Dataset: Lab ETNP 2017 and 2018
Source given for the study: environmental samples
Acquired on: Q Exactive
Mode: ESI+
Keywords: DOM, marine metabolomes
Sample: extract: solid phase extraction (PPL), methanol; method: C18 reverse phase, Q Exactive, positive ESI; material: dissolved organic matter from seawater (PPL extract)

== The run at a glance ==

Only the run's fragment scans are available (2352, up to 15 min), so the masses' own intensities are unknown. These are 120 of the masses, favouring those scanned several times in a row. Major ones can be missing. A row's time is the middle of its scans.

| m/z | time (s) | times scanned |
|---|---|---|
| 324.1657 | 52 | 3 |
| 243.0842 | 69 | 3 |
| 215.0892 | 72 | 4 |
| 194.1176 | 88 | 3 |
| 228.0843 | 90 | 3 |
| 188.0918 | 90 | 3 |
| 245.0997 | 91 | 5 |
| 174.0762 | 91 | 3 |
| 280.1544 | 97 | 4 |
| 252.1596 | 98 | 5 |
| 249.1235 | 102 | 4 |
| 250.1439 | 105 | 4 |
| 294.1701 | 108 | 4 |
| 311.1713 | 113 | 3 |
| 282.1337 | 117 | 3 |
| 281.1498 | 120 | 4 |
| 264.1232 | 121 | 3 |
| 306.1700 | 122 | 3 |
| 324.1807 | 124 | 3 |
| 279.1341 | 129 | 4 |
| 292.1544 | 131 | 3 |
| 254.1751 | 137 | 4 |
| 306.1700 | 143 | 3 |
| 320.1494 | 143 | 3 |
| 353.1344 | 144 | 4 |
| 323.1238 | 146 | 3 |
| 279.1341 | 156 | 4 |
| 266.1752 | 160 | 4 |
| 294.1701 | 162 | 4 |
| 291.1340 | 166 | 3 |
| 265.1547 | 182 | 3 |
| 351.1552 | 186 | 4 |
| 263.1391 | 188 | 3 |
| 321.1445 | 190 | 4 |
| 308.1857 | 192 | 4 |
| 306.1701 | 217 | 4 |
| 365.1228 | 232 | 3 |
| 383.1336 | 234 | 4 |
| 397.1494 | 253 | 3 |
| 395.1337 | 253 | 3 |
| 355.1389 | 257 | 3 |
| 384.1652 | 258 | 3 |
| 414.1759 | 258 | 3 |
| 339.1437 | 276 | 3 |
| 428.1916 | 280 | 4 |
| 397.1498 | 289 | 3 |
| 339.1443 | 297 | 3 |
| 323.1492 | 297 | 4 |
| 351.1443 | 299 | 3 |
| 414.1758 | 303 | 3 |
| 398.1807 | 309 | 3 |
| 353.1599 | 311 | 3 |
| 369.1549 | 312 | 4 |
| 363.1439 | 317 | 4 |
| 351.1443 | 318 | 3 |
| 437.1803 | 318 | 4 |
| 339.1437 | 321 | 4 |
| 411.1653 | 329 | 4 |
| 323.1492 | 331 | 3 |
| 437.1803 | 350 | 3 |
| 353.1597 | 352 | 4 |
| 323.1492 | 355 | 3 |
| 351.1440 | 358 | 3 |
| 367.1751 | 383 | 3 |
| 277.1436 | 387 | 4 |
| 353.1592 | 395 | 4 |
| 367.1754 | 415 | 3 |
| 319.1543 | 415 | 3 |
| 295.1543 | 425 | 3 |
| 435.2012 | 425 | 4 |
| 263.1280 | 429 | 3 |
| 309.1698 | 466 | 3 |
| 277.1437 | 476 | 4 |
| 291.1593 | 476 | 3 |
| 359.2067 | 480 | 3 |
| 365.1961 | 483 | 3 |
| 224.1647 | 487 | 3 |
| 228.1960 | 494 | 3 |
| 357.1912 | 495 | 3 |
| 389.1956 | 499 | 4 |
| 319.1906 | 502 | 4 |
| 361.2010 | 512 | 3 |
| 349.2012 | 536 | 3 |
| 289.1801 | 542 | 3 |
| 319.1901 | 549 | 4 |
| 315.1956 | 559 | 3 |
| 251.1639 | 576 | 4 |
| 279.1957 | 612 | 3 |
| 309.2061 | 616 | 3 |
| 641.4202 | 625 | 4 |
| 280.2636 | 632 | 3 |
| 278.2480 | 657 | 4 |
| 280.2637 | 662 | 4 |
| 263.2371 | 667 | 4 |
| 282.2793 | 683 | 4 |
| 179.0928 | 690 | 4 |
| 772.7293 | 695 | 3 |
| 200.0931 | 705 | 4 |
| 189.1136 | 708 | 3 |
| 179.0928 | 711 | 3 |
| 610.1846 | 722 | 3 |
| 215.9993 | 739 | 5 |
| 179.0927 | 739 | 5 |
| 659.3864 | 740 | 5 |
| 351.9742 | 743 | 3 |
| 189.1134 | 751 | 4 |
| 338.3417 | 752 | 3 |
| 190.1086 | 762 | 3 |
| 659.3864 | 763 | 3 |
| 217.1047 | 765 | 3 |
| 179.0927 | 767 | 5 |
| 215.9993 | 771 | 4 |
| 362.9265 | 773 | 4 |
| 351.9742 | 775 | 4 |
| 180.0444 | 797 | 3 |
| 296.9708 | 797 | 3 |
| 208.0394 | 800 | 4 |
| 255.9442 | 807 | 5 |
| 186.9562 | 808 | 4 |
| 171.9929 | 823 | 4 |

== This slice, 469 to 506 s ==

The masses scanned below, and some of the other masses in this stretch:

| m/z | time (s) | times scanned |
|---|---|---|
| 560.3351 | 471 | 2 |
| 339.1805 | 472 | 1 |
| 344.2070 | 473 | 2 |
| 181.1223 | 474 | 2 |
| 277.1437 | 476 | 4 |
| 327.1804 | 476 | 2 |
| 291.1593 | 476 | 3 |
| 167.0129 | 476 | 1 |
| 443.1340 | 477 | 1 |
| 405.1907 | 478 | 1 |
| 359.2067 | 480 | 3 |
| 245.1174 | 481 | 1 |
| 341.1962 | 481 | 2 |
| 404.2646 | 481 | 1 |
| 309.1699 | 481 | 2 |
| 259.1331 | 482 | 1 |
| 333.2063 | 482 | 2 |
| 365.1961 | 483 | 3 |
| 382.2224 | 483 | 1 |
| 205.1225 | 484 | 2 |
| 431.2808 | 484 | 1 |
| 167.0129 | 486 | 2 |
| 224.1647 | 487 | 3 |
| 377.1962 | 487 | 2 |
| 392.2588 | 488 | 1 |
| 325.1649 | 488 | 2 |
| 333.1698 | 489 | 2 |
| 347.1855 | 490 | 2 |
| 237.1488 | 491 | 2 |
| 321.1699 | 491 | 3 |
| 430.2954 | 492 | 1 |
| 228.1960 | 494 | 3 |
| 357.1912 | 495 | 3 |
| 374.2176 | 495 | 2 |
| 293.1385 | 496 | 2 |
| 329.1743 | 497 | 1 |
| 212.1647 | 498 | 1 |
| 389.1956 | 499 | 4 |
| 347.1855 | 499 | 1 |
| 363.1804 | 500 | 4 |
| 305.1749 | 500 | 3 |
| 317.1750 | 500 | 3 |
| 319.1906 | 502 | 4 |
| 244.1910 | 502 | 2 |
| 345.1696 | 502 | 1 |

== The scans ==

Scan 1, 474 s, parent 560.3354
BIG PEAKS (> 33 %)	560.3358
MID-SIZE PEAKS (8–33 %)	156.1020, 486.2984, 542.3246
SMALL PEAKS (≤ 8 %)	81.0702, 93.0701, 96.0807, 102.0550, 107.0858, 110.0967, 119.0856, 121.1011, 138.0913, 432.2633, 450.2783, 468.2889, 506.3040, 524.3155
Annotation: Tentative formulas, best first: C28H51NO8P+ 0.80. Top candidate: [M+H]+ of C28H50NO8P. Assuming C28H51NO8P+: assigned ions: 542.3246 C28H49NO7P+, 524.3155 C28H47NO6P+, 506.3040 C28H45NO5P+, 486.2984 C25H45NO6P+, 468.2889 C25H43NO5P+, 450.2783 C25H41NO4P+, 156.1020 C8H14NO2+, 138.0913 C8H12NO+, 121.1011 C9H13+, 119.0856 C9H11+, 110.0967 C7H12N+, 107.0858 C8H11+, 102.0550 C4H8NO2+, 96.0807 C6H10N+, 93.0701 C7H9+, 81.0702 C6H9+. Mass differences fit H2O to 542.3246, 2 H2O to 524.3155, 3 H2O to 506.3040.

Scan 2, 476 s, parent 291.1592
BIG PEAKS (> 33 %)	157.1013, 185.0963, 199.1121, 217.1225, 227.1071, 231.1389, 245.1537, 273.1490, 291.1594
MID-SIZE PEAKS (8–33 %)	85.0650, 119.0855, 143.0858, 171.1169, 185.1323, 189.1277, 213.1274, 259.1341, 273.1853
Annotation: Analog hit: artemisinin | CC1CCC2C(C)C(=O)OC3OC4(C)CCC1C32OO4 | [M+H-H2O]+ | delta +26.0157 | +C2H2. 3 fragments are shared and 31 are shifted. That gives C17H23O4+. The scaffold is a hypothesis.
Peak assignments: 119.0855 C9H11+; 143.0858 C11H11+; 157.1013 C12H13+; 171.1169 C13H15+; 185.0963 C13H13O+; 185.1323 C14H17+; 189.1277 C13H17O+; 199.1121 C14H15O+; 213.1274 C15H17O+; 217.1225 C14H17O2+; 231.1389 C15H19O2+; 245.1537 C16H21O2+; 273.1490 C17H21O3+; 291.1594 C17H23O4+ (precursor)

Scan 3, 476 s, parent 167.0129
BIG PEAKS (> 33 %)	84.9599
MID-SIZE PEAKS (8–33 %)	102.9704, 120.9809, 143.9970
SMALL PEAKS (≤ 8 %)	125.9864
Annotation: Reads as inorganic or metal-containing ion.

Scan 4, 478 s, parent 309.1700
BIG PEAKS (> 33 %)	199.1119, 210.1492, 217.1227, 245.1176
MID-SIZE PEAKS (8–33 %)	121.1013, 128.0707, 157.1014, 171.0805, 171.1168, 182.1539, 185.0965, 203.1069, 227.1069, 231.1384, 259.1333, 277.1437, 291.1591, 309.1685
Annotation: Ion formula C17H25O5+; adduct and structure open.
Peak assignments: 121.1013 C9H13+; 157.1014 C12H13+; 171.1168 C13H15+; 199.1119 C14H15O+; 203.1069 C13H15O2+; 217.1227 C14H17O2+; 227.1069 C15H15O2+; 231.1384 C15H19O2+; 245.1176 C15H17O3+; 259.1333 C16H19O3+; 277.1437 C16H21O4+; 291.1591 C17H23O4+; 309.1685 C17H25O5+ (precursor)

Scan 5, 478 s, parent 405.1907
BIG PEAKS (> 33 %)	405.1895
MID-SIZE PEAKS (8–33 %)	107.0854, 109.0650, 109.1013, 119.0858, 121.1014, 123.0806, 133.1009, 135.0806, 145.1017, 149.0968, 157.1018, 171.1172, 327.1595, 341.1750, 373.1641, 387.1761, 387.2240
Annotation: C22H29O7+; most likely C22H28O7 as [M+H]+. No structure assigned.
Peak assignments: 107.0854 C8H11+; 109.0650 C7H9O+; 109.1013 C8H13+; 119.0858 C9H11+; 121.1014 C9H13+; 123.0806 C8H11O+; 133.1009 C10H13+; 135.0806 C9H11O+; 145.1017 C11H13+; 149.0968 C10H13O+; 157.1018 C12H13+; 171.1172 C13H15+; 327.1595 C20H23O4+; 341.1750 C21H25O4+; 373.1641 C21H25O6+; 405.1895 C22H29O7+ (precursor)

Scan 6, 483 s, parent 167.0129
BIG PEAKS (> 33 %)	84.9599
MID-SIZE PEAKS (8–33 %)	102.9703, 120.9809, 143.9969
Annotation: Reads as inorganic or metal-containing ion.

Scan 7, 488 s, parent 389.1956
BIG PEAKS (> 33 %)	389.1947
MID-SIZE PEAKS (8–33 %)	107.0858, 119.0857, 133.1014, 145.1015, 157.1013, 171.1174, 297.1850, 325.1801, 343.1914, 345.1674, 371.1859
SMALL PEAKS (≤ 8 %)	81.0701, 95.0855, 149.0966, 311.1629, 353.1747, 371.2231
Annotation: Ion formula C22H29O6+; adduct and structure open.
Peak assignments: 81.0701 C6H9+; 95.0855 C7H11+; 107.0858 C8H11+; 119.0857 C9H11+; 133.1014 C10H13+; 145.1015 C11H13+; 149.0966 C10H13O+; 157.1013 C12H13+; 171.1174 C13H15+; 297.1850 C20H25O2+; 325.1801 C21H25O3+; 343.1914 C21H27O4+; 353.1747 C22H25O4+; 371.1859 C22H27O5+; 389.1947 C22H29O6+ (precursor)

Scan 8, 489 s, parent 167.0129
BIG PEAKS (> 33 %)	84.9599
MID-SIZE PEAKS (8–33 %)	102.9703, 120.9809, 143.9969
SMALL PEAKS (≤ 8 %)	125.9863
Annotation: Reads as inorganic or metal-containing ion.

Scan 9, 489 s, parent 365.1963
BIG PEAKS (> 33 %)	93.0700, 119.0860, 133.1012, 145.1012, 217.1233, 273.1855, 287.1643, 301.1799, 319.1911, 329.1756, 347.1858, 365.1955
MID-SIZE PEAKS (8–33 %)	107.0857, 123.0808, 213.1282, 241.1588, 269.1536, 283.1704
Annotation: C20H29O6+; most likely C20H28O6 as [M+H]+. No structure assigned.
Peak assignments: 93.0700 C7H9+; 107.0857 C8H11+; 119.0860 C9H11+; 123.0808 C8H11O+; 133.1012 C10H13+; 145.1012 C11H13+; 213.1282 C15H17O+; 217.1233 C14H17O2+; 241.1588 C17H21O+; 269.1536 C18H21O2+; 273.1855 C18H25O2+; 283.1704 C19H23O2+; 287.1643 C18H23O3+; 301.1799 C19H25O3+; 319.1911 C19H27O4+; 329.1756 C20H25O4+; 347.1858 C20H27O5+; 365.1955 C20H29O6+ (precursor)

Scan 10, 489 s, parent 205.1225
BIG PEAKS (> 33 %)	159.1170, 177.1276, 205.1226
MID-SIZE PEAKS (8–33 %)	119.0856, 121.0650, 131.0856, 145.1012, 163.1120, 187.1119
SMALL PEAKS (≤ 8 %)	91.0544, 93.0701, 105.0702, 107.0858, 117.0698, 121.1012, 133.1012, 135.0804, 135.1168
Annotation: Ion formula C13H17O2+; adduct and structure open.
Peak assignments: 91.0544 C7H7+; 93.0701 C7H9+; 105.0702 C8H9+; 107.0858 C8H11+; 117.0698 C9H9+; 119.0856 C9H11+; 121.0650 C8H9O+; 121.1012 C9H13+; 131.0856 C10H11+; 133.1012 C10H13+; 135.0804 C9H11O+; 135.1168 C10H15+; 145.1012 C11H13+; 159.1170 C12H15+; 163.1120 C11H15O+; 177.1276 C12H17O+; 187.1119 C13H15O+; 205.1226 C13H17O2+ (precursor)

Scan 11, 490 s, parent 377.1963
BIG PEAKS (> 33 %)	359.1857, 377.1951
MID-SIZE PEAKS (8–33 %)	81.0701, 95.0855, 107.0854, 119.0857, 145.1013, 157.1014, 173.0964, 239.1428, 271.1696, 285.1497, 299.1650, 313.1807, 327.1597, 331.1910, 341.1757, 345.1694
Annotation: C21H29O6+; most likely C21H28O6 as [M+H]+. No structure assigned.
Peak assignments: 81.0701 C6H9+; 95.0855 C7H11+; 107.0854 C8H11+; 119.0857 C9H11+; 145.1013 C11H13+; 157.1014 C12H13+; 173.0964 C12H13O+; 239.1428 C17H19O+; 271.1696 C18H23O2+; 285.1497 C18H21O3+; 299.1650 C19H23O3+; 313.1807 C20H25O3+; 327.1597 C20H23O4+; 331.1910 C20H27O4+; 341.1757 C21H25O4+; 345.1694 C20H25O5+; 359.1857 C21H27O5+; 377.1951 C21H29O6+ (precursor)

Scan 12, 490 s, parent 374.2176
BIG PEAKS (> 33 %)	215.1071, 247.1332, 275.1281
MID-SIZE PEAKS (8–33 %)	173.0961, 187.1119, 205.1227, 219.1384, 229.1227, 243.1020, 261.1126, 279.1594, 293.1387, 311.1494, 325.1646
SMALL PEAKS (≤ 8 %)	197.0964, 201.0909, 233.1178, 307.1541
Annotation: C18H32NO7+; most likely C18H28O7 as [M+NH4]+. No structure assigned.
Peak assignments: 173.0961 C12H13O+; 187.1119 C13H15O+; 197.0964 C14H13O+; 201.0909 C13H13O2+; 205.1227 C13H17O2+; 229.1227 C15H17O2+; 243.1020 C15H15O3+; 247.1332 C15H19O3+; 261.1126 C15H17O4+; 275.1281 C16H19O4+; 279.1594 C16H23O4+; 293.1387 C16H21O5+; 307.1541 C17H23O5+; 311.1494 C16H23O6+; 325.1646 C17H25O6+

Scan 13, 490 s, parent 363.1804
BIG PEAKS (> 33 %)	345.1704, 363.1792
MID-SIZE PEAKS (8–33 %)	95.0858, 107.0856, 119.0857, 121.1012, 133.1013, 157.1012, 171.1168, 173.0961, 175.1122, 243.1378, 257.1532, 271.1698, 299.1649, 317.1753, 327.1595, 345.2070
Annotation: C20H27O6+; most likely C20H26O6 as [M+H]+. No structure assigned.
Peak assignments: 95.0858 C7H11+; 107.0856 C8H11+; 119.0857 C9H11+; 121.1012 C9H13+; 133.1013 C10H13+; 157.1012 C12H13+; 171.1168 C13H15+; 173.0961 C12H13O+; 175.1122 C12H15O+; 243.1378 C16H19O2+; 257.1532 C17H21O2+; 271.1698 C18H23O2+; 299.1649 C19H23O3+; 317.1753 C19H25O4+; 327.1595 C20H23O4+; 345.1704 C20H25O5+; 363.1792 C20H27O6+ (precursor)

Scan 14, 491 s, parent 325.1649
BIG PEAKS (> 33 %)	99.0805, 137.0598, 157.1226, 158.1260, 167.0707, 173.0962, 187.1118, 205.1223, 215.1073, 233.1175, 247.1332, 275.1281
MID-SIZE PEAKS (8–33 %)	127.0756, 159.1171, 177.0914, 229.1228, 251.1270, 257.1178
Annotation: C17H25O6+; most likely C17H24O6 as [M+H]+. No structure assigned.
Peak assignments: 99.0805 C6H11O+; 127.0756 C7H11O2+; 137.0598 C8H9O2+; 157.1226 C9H17O2+; 159.1171 C12H15+; 167.0707 C9H11O3+; 173.0962 C12H13O+; 177.0914 C11H13O2+; 187.1118 C13H15O+; 205.1223 C13H17O2+; 215.1073 C14H15O2+; 229.1228 C15H17O2+; 233.1175 C14H17O3+; 247.1332 C15H19O3+; 257.1178 C16H17O3+; 275.1281 C16H19O4+

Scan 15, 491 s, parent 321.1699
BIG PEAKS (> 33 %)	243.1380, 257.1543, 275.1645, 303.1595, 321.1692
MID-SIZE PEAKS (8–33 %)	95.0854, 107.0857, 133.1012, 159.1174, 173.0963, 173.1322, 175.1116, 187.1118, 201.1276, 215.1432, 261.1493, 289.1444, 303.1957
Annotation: C18H25O5+; most likely C18H24O5 as [M+H]+. No structure assigned.
Peak assignments: 95.0854 C7H11+; 107.0857 C8H11+; 133.1012 C10H13+; 159.1174 C12H15+; 173.0963 C12H13O+; 173.1322 C13H17+; 175.1116 C12H15O+; 187.1118 C13H15O+; 201.1276 C14H17O+; 215.1432 C15H19O+; 243.1380 C16H19O2+; 257.1543 C17H21O2+; 261.1493 C16H21O3+; 275.1645 C17H23O3+; 289.1444 C17H21O4+; 303.1595 C18H23O4+; 321.1692 C18H25O5+ (precursor)

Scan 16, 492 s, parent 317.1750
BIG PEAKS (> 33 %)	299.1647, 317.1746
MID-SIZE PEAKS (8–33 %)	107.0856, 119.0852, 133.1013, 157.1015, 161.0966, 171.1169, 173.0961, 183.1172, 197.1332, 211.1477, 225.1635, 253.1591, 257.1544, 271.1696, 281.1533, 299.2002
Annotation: Ion formula C19H25O4+; adduct and structure open.
Peak assignments: 107.0856 C8H11+; 119.0852 C9H11+; 133.1013 C10H13+; 157.1015 C12H13+; 161.0966 C11H13O+; 171.1169 C13H15+; 173.0961 C12H13O+; 183.1172 C14H15+; 197.1332 C15H17+; 211.1477 C16H19+; 225.1635 C17H21+; 253.1591 C18H21O+; 257.1544 C17H21O2+; 271.1696 C18H23O2+; 281.1533 C19H21O2+; 299.1647 C19H23O3+; 317.1746 C19H25O4+ (precursor)

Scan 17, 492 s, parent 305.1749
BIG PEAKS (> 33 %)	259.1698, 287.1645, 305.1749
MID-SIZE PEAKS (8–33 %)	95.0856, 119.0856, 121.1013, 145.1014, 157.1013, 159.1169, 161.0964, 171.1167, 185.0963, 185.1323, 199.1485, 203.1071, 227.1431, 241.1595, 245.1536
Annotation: Ion formula C18H25O4+; adduct and structure open.
Peak assignments: 95.0856 C7H11+; 119.0856 C9H11+; 121.1013 C9H13+; 145.1014 C11H13+; 157.1013 C12H13+; 159.1169 C12H15+; 161.0964 C11H13O+; 171.1167 C13H15+; 185.0963 C13H13O+; 185.1323 C14H17+; 199.1485 C15H19+; 203.1071 C13H15O2+; 227.1431 C16H19O+; 241.1595 C17H21O+; 245.1536 C16H21O2+; 259.1698 C17H23O2+; 287.1645 C18H23O3+; 305.1749 C18H25O4+ (precursor)

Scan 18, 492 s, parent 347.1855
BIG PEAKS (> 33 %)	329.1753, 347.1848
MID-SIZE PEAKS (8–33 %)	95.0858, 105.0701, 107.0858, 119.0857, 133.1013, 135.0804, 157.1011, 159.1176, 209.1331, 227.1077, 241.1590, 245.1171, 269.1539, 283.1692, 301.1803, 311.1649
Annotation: Ion formula C20H27O5+; adduct and structure open.
Peak assignments: 95.0858 C7H11+; 105.0701 C8H9+; 107.0858 C8H11+; 119.0857 C9H11+; 133.1013 C10H13+; 135.0804 C9H11O+; 157.1011 C12H13+; 159.1176 C12H15+; 209.1331 C16H17+; 227.1077 C15H15O2+; 241.1590 C17H21O+; 245.1171 C15H17O3+; 269.1539 C18H21O2+; 283.1692 C19H23O2+; 301.1803 C19H25O3+; 311.1649 C20H23O3+; 329.1753 C20H25O4+; 347.1848 C20H27O5+ (precursor)

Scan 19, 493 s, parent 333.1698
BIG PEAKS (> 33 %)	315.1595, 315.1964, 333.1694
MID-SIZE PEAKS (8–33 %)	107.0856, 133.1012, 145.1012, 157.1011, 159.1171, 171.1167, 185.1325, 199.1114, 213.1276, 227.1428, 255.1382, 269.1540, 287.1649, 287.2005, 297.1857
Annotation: Ion formula C19H25O5+; adduct and structure open.
Peak assignments: 107.0856 C8H11+; 133.1012 C10H13+; 145.1012 C11H13+; 157.1011 C12H13+; 159.1171 C12H15+; 171.1167 C13H15+; 185.1325 C14H17+; 199.1114 C14H15O+; 213.1276 C15H17O+; 227.1428 C16H19O+; 255.1382 C17H19O2+; 269.1540 C18H21O2+; 287.1649 C18H23O3+; 315.1595 C19H23O4+; 333.1694 C19H25O5+ (precursor)

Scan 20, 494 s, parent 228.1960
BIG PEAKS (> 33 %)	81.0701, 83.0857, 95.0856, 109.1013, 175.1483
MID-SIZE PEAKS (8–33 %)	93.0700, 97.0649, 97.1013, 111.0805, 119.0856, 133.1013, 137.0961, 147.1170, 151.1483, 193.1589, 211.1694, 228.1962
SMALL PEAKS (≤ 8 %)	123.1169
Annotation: Ion formula C13H26NO2+; adduct and structure open. Likely class: Fatty Acyls.
Peak assignments: 81.0701 C6H9+; 83.0857 C6H11+; 93.0700 C7H9+; 95.0856 C7H11+; 97.0649 C6H9O+; 97.1013 C7H13+; 109.1013 C8H13+; 111.0805 C7H11O+; 119.0856 C9H11+; 123.1169 C9H15+; 133.1013 C10H13+; 147.1170 C11H15+; 151.1483 C11H19+; 175.1483 C13H19+; 193.1589 C13H21O+; 211.1694 C13H23O2+; 228.1962 C13H26NO2+ (precursor)

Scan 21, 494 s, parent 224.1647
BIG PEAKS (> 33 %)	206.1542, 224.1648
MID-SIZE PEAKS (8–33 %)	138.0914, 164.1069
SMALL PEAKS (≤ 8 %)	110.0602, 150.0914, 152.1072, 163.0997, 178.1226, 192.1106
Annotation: C13H22NO2+; most likely C13H21NO2 as [M+H]+. No structure assigned.
Peak assignments: 110.0602 C6H8NO+; 138.0914 C8H12NO+; 150.0914 C9H12NO+; 152.1072 C9H14NO+; 164.1069 C10H14NO+; 178.1226 C11H16NO+; 206.1542 C13H20NO+; 224.1648 C13H22NO2+ (precursor)

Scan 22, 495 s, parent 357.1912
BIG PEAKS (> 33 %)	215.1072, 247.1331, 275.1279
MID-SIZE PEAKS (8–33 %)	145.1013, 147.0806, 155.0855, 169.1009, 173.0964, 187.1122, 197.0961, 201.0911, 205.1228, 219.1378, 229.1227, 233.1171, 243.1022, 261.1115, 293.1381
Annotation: Comes out with scan 12, and the two masses fit one molecule, C18H28O7, as [M+NH4]+ there and [M+H]+ here. So this ion is probably C18H29O7+.
Peak assignments: 145.1013 C11H13+; 147.0806 C10H11O+; 155.0855 C12H11+; 169.1009 C13H13+; 173.0964 C12H13O+; 187.1122 C13H15O+; 205.1228 C13H17O2+; 219.1378 C14H19O2+; 229.1227 C15H17O2+; 243.1022 C15H15O3+; 247.1331 C15H19O3+; 261.1115 C15H17O4+; 275.1279 C16H19O4+; 293.1381 C16H21O5+

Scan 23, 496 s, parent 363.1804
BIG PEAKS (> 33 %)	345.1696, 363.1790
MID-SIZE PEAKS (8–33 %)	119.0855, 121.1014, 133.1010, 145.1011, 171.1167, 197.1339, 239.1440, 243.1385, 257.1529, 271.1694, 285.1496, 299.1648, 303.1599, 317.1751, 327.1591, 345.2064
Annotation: C20H27O6+; most likely C20H26O6 as [M+H]+. No structure assigned.
Peak assignments: 119.0855 C9H11+; 121.1014 C9H13+; 133.1010 C10H13+; 145.1011 C11H13+; 171.1167 C13H15+; 239.1440 C17H19O+; 243.1385 C16H19O2+; 257.1529 C17H21O2+; 271.1694 C18H23O2+; 285.1496 C18H21O3+; 299.1648 C19H23O3+; 303.1599 C18H23O4+; 317.1751 C19H25O4+; 327.1591 C20H23O4+; 345.1696 C20H25O5+; 363.1790 C20H27O6+ (precursor)

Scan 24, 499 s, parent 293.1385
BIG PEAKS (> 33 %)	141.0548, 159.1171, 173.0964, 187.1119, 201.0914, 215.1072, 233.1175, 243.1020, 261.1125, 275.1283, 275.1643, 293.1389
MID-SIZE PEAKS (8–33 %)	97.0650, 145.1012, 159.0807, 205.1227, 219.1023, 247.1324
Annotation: Ion formula C16H21O5+; adduct and structure open.
Peak assignments: 97.0650 C6H9O+; 141.0548 C7H9O3+; 145.1012 C11H13+; 159.0807 C11H11O+; 159.1171 C12H15+; 173.0964 C12H13O+; 187.1119 C13H15O+; 201.0914 C13H13O2+; 205.1227 C13H17O2+; 215.1072 C14H15O2+; 219.1023 C13H15O3+; 233.1175 C14H17O3+; 243.1020 C15H15O3+; 247.1324 C15H19O3+; 261.1125 C15H17O4+; 275.1283 C16H19O4+; 293.1389 C16H21O5+ (precursor)

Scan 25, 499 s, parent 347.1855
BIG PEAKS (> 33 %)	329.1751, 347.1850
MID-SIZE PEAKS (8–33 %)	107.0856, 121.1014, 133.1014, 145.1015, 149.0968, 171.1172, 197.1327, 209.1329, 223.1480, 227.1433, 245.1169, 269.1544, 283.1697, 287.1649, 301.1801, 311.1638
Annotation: Ion formula C20H27O5+; adduct and structure open.
Peak assignments: 107.0856 C8H11+; 121.1014 C9H13+; 133.1014 C10H13+; 145.1015 C11H13+; 149.0968 C10H13O+; 171.1172 C13H15+; 197.1327 C15H17+; 209.1329 C16H17+; 223.1480 C17H19+; 227.1433 C16H19O+; 245.1169 C15H17O3+; 269.1544 C18H21O2+; 283.1697 C19H23O2+; 287.1649 C18H23O3+; 301.1801 C19H25O3+; 311.1638 C20H23O3+; 329.1751 C20H25O4+; 347.1850 C20H27O5+ (precursor)

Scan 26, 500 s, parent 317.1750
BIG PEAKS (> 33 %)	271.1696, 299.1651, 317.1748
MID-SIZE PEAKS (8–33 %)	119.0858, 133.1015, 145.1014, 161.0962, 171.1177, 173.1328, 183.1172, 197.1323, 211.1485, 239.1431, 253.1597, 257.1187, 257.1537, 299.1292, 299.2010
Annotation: Ion formula C19H25O4+; adduct and structure open.
Peak assignments: 119.0858 C9H11+; 133.1015 C10H13+; 145.1014 C11H13+; 161.0962 C11H13O+; 171.1177 C13H15+; 173.1328 C13H17+; 183.1172 C14H15+; 197.1323 C15H17+; 211.1485 C16H19+; 239.1431 C17H19O+; 253.1597 C18H21O+; 257.1537 C17H21O2+; 271.1696 C18H23O2+; 299.1651 C19H23O3+; 317.1748 C19H25O4+ (precursor)

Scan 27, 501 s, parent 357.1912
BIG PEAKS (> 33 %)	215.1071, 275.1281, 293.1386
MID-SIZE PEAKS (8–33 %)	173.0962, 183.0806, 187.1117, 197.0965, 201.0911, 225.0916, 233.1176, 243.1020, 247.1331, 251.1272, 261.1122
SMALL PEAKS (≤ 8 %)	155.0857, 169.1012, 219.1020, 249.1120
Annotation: Comes out with scan 12, and the two masses fit one molecule, C18H28O7, as [M+NH4]+ there and [M+H]+ here. So this ion is probably C18H29O7+.
Peak assignments: 155.0857 C12H11+; 169.1012 C13H13+; 173.0962 C12H13O+; 183.0806 C13H11O+; 187.1117 C13H15O+; 225.0916 C15H13O2+; 243.1020 C15H15O3+; 247.1331 C15H19O3+; 251.1272 C14H19O4+; 261.1122 C15H17O4+; 275.1281 C16H19O4+; 293.1386 C16H21O5+

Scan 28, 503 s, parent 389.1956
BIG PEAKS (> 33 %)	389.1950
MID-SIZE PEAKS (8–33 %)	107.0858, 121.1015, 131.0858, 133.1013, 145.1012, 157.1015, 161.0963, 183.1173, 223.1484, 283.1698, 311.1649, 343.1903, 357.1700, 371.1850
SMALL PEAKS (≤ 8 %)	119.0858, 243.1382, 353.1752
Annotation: Ion formula C22H29O6+; adduct and structure open.
Peak assignments: 107.0858 C8H11+; 119.0858 C9H11+; 121.1015 C9H13+; 131.0858 C10H11+; 133.1013 C10H13+; 145.1012 C11H13+; 157.1015 C12H13+; 161.0963 C11H13O+; 183.1173 C14H15+; 223.1484 C17H19+; 243.1382 C16H19O2+; 283.1698 C19H23O2+; 311.1649 C20H23O3+; 343.1903 C21H27O4+; 353.1752 C22H25O4+; 357.1700 C21H25O5+; 371.1850 C22H27O5+; 389.1950 C22H29O6+ (precursor)

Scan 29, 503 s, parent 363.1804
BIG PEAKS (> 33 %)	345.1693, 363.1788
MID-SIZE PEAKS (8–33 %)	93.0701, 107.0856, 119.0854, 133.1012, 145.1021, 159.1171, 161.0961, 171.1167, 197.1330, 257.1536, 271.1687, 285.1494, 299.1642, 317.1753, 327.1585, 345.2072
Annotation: C20H27O6+; most likely C20H26O6 as [M+H]+. No structure assigned.
Peak assignments: 93.0701 C7H9+; 107.0856 C8H11+; 119.0854 C9H11+; 133.1012 C10H13+; 145.1021 C11H13+; 159.1171 C12H15+; 161.0961 C11H13O+; 171.1167 C13H15+; 197.1330 C15H17+; 257.1536 C17H21O2+; 271.1687 C18H23O2+; 285.1494 C18H21O3+; 299.1642 C19H23O3+; 317.1753 C19H25O4+; 327.1585 C20H23O4+; 345.1693 C20H25O5+; 363.1788 C20H27O6+ (precursor)

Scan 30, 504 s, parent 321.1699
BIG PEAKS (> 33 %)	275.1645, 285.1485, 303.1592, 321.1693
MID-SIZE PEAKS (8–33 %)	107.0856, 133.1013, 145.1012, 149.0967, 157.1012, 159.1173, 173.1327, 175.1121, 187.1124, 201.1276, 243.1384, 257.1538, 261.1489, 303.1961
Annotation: C18H25O5+; most likely C18H24O5 as [M+H]+. No structure assigned.
Peak assignments: 107.0856 C8H11+; 133.1013 C10H13+; 145.1012 C11H13+; 149.0967 C10H13O+; 157.1012 C12H13+; 159.1173 C12H15+; 173.1327 C13H17+; 175.1121 C12H15O+; 187.1124 C13H15O+; 201.1276 C14H17O+; 243.1384 C16H19O2+; 257.1538 C17H21O2+; 261.1489 C16H21O3+; 275.1645 C17H23O3+; 285.1485 C18H21O3+; 303.1592 C18H23O4+; 321.1693 C18H25O5+ (precursor)

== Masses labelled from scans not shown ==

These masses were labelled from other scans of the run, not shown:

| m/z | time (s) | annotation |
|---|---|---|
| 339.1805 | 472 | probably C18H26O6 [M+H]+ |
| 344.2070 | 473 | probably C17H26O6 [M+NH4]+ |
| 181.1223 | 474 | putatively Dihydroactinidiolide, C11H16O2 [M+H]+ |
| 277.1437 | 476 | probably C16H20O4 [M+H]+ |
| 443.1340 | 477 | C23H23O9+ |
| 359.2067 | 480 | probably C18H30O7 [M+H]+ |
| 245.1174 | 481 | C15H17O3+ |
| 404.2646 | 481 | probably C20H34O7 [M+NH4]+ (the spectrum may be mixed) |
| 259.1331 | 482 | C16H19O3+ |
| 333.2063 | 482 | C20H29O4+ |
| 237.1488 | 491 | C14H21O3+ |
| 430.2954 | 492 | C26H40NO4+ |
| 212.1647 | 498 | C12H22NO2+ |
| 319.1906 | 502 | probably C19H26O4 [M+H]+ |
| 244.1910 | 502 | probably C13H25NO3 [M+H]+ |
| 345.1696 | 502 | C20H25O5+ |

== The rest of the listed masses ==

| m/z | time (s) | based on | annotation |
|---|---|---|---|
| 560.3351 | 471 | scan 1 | no label |
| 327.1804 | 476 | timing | probably [M+H]+ of the molecule that gives 344.2070 (C17H26O6) |
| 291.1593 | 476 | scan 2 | C17H23O4+ |
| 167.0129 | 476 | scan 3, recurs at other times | probably an inorganic or metal-containing ion (perhaps background, or a peak's tail) |
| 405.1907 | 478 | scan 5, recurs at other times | probably C22H28O7 [M+H]+ (perhaps background, or a peak's tail) |
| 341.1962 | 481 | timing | probably [M+H-H2O]+ of the molecule that gives 359.2067 (C18H30O7) |
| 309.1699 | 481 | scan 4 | C17H25O5+ |
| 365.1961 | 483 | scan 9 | probably C20H28O6 [M+H]+ |
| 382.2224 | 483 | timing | probably [M+NH4]+ of the molecule that gives 365.1961 (C20H28O6) |
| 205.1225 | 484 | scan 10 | C13H17O2+ |
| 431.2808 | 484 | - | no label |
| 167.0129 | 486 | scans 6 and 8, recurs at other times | probably an inorganic or metal-containing ion (perhaps background, or a peak's tail) |
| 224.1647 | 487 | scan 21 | probably C13H21NO2 [M+H]+ |
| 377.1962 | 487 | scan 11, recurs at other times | probably C21H28O6 [M+H]+ (perhaps background, or a peak's tail) |
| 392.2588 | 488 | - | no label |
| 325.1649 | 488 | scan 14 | probably C17H24O6 [M+H]+ |
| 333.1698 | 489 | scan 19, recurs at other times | C19H25O5+ (perhaps background, or a peak's tail) |
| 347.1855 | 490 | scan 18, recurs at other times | C20H27O5+ (perhaps background, or a peak's tail) |
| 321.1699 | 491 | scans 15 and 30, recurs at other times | probably C18H24O5 [M+H]+ (perhaps background, or a peak's tail) |
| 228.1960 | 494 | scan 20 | C13H26NO2+ |
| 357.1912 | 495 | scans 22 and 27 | probably C18H28O7 [M+H]+ |
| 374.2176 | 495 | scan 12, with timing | probably [M+NH4]+ of the molecule that gives 357.1912 (C18H28O7) |
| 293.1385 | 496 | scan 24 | C16H21O5+ |
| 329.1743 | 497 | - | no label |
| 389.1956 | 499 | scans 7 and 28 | C22H29O6+ |
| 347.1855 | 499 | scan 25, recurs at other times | C20H27O5+ (perhaps background, or a peak's tail) |
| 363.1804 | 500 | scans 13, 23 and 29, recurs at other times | probably C20H26O6 [M+H]+ (perhaps background, or a peak's tail) |
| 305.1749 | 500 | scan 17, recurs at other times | C18H25O4+ (perhaps background, or a peak's tail) |
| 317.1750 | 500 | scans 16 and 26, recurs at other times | C19H25O4+ (perhaps background, or a peak's tail) |

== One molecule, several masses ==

- At 473 s, 2 masses probably come from one molecule, C17H26O6: 344.2070 [M+NH4]+ and 327.1804 [M+H]+.
- At 480 s, 2 masses probably come from one molecule, C18H30O7: 359.2067 [M+H]+ and 341.1962 [M+H-H2O]+.
- At 483 s, 2 masses probably come from one molecule, C20H28O6: 365.1961 [M+H]+ and 382.2224 [M+NH4]+.
- At 495 s, 2 masses probably come from one molecule, C18H28O7: 357.1912 [M+H]+ and 374.2176 [M+NH4]+.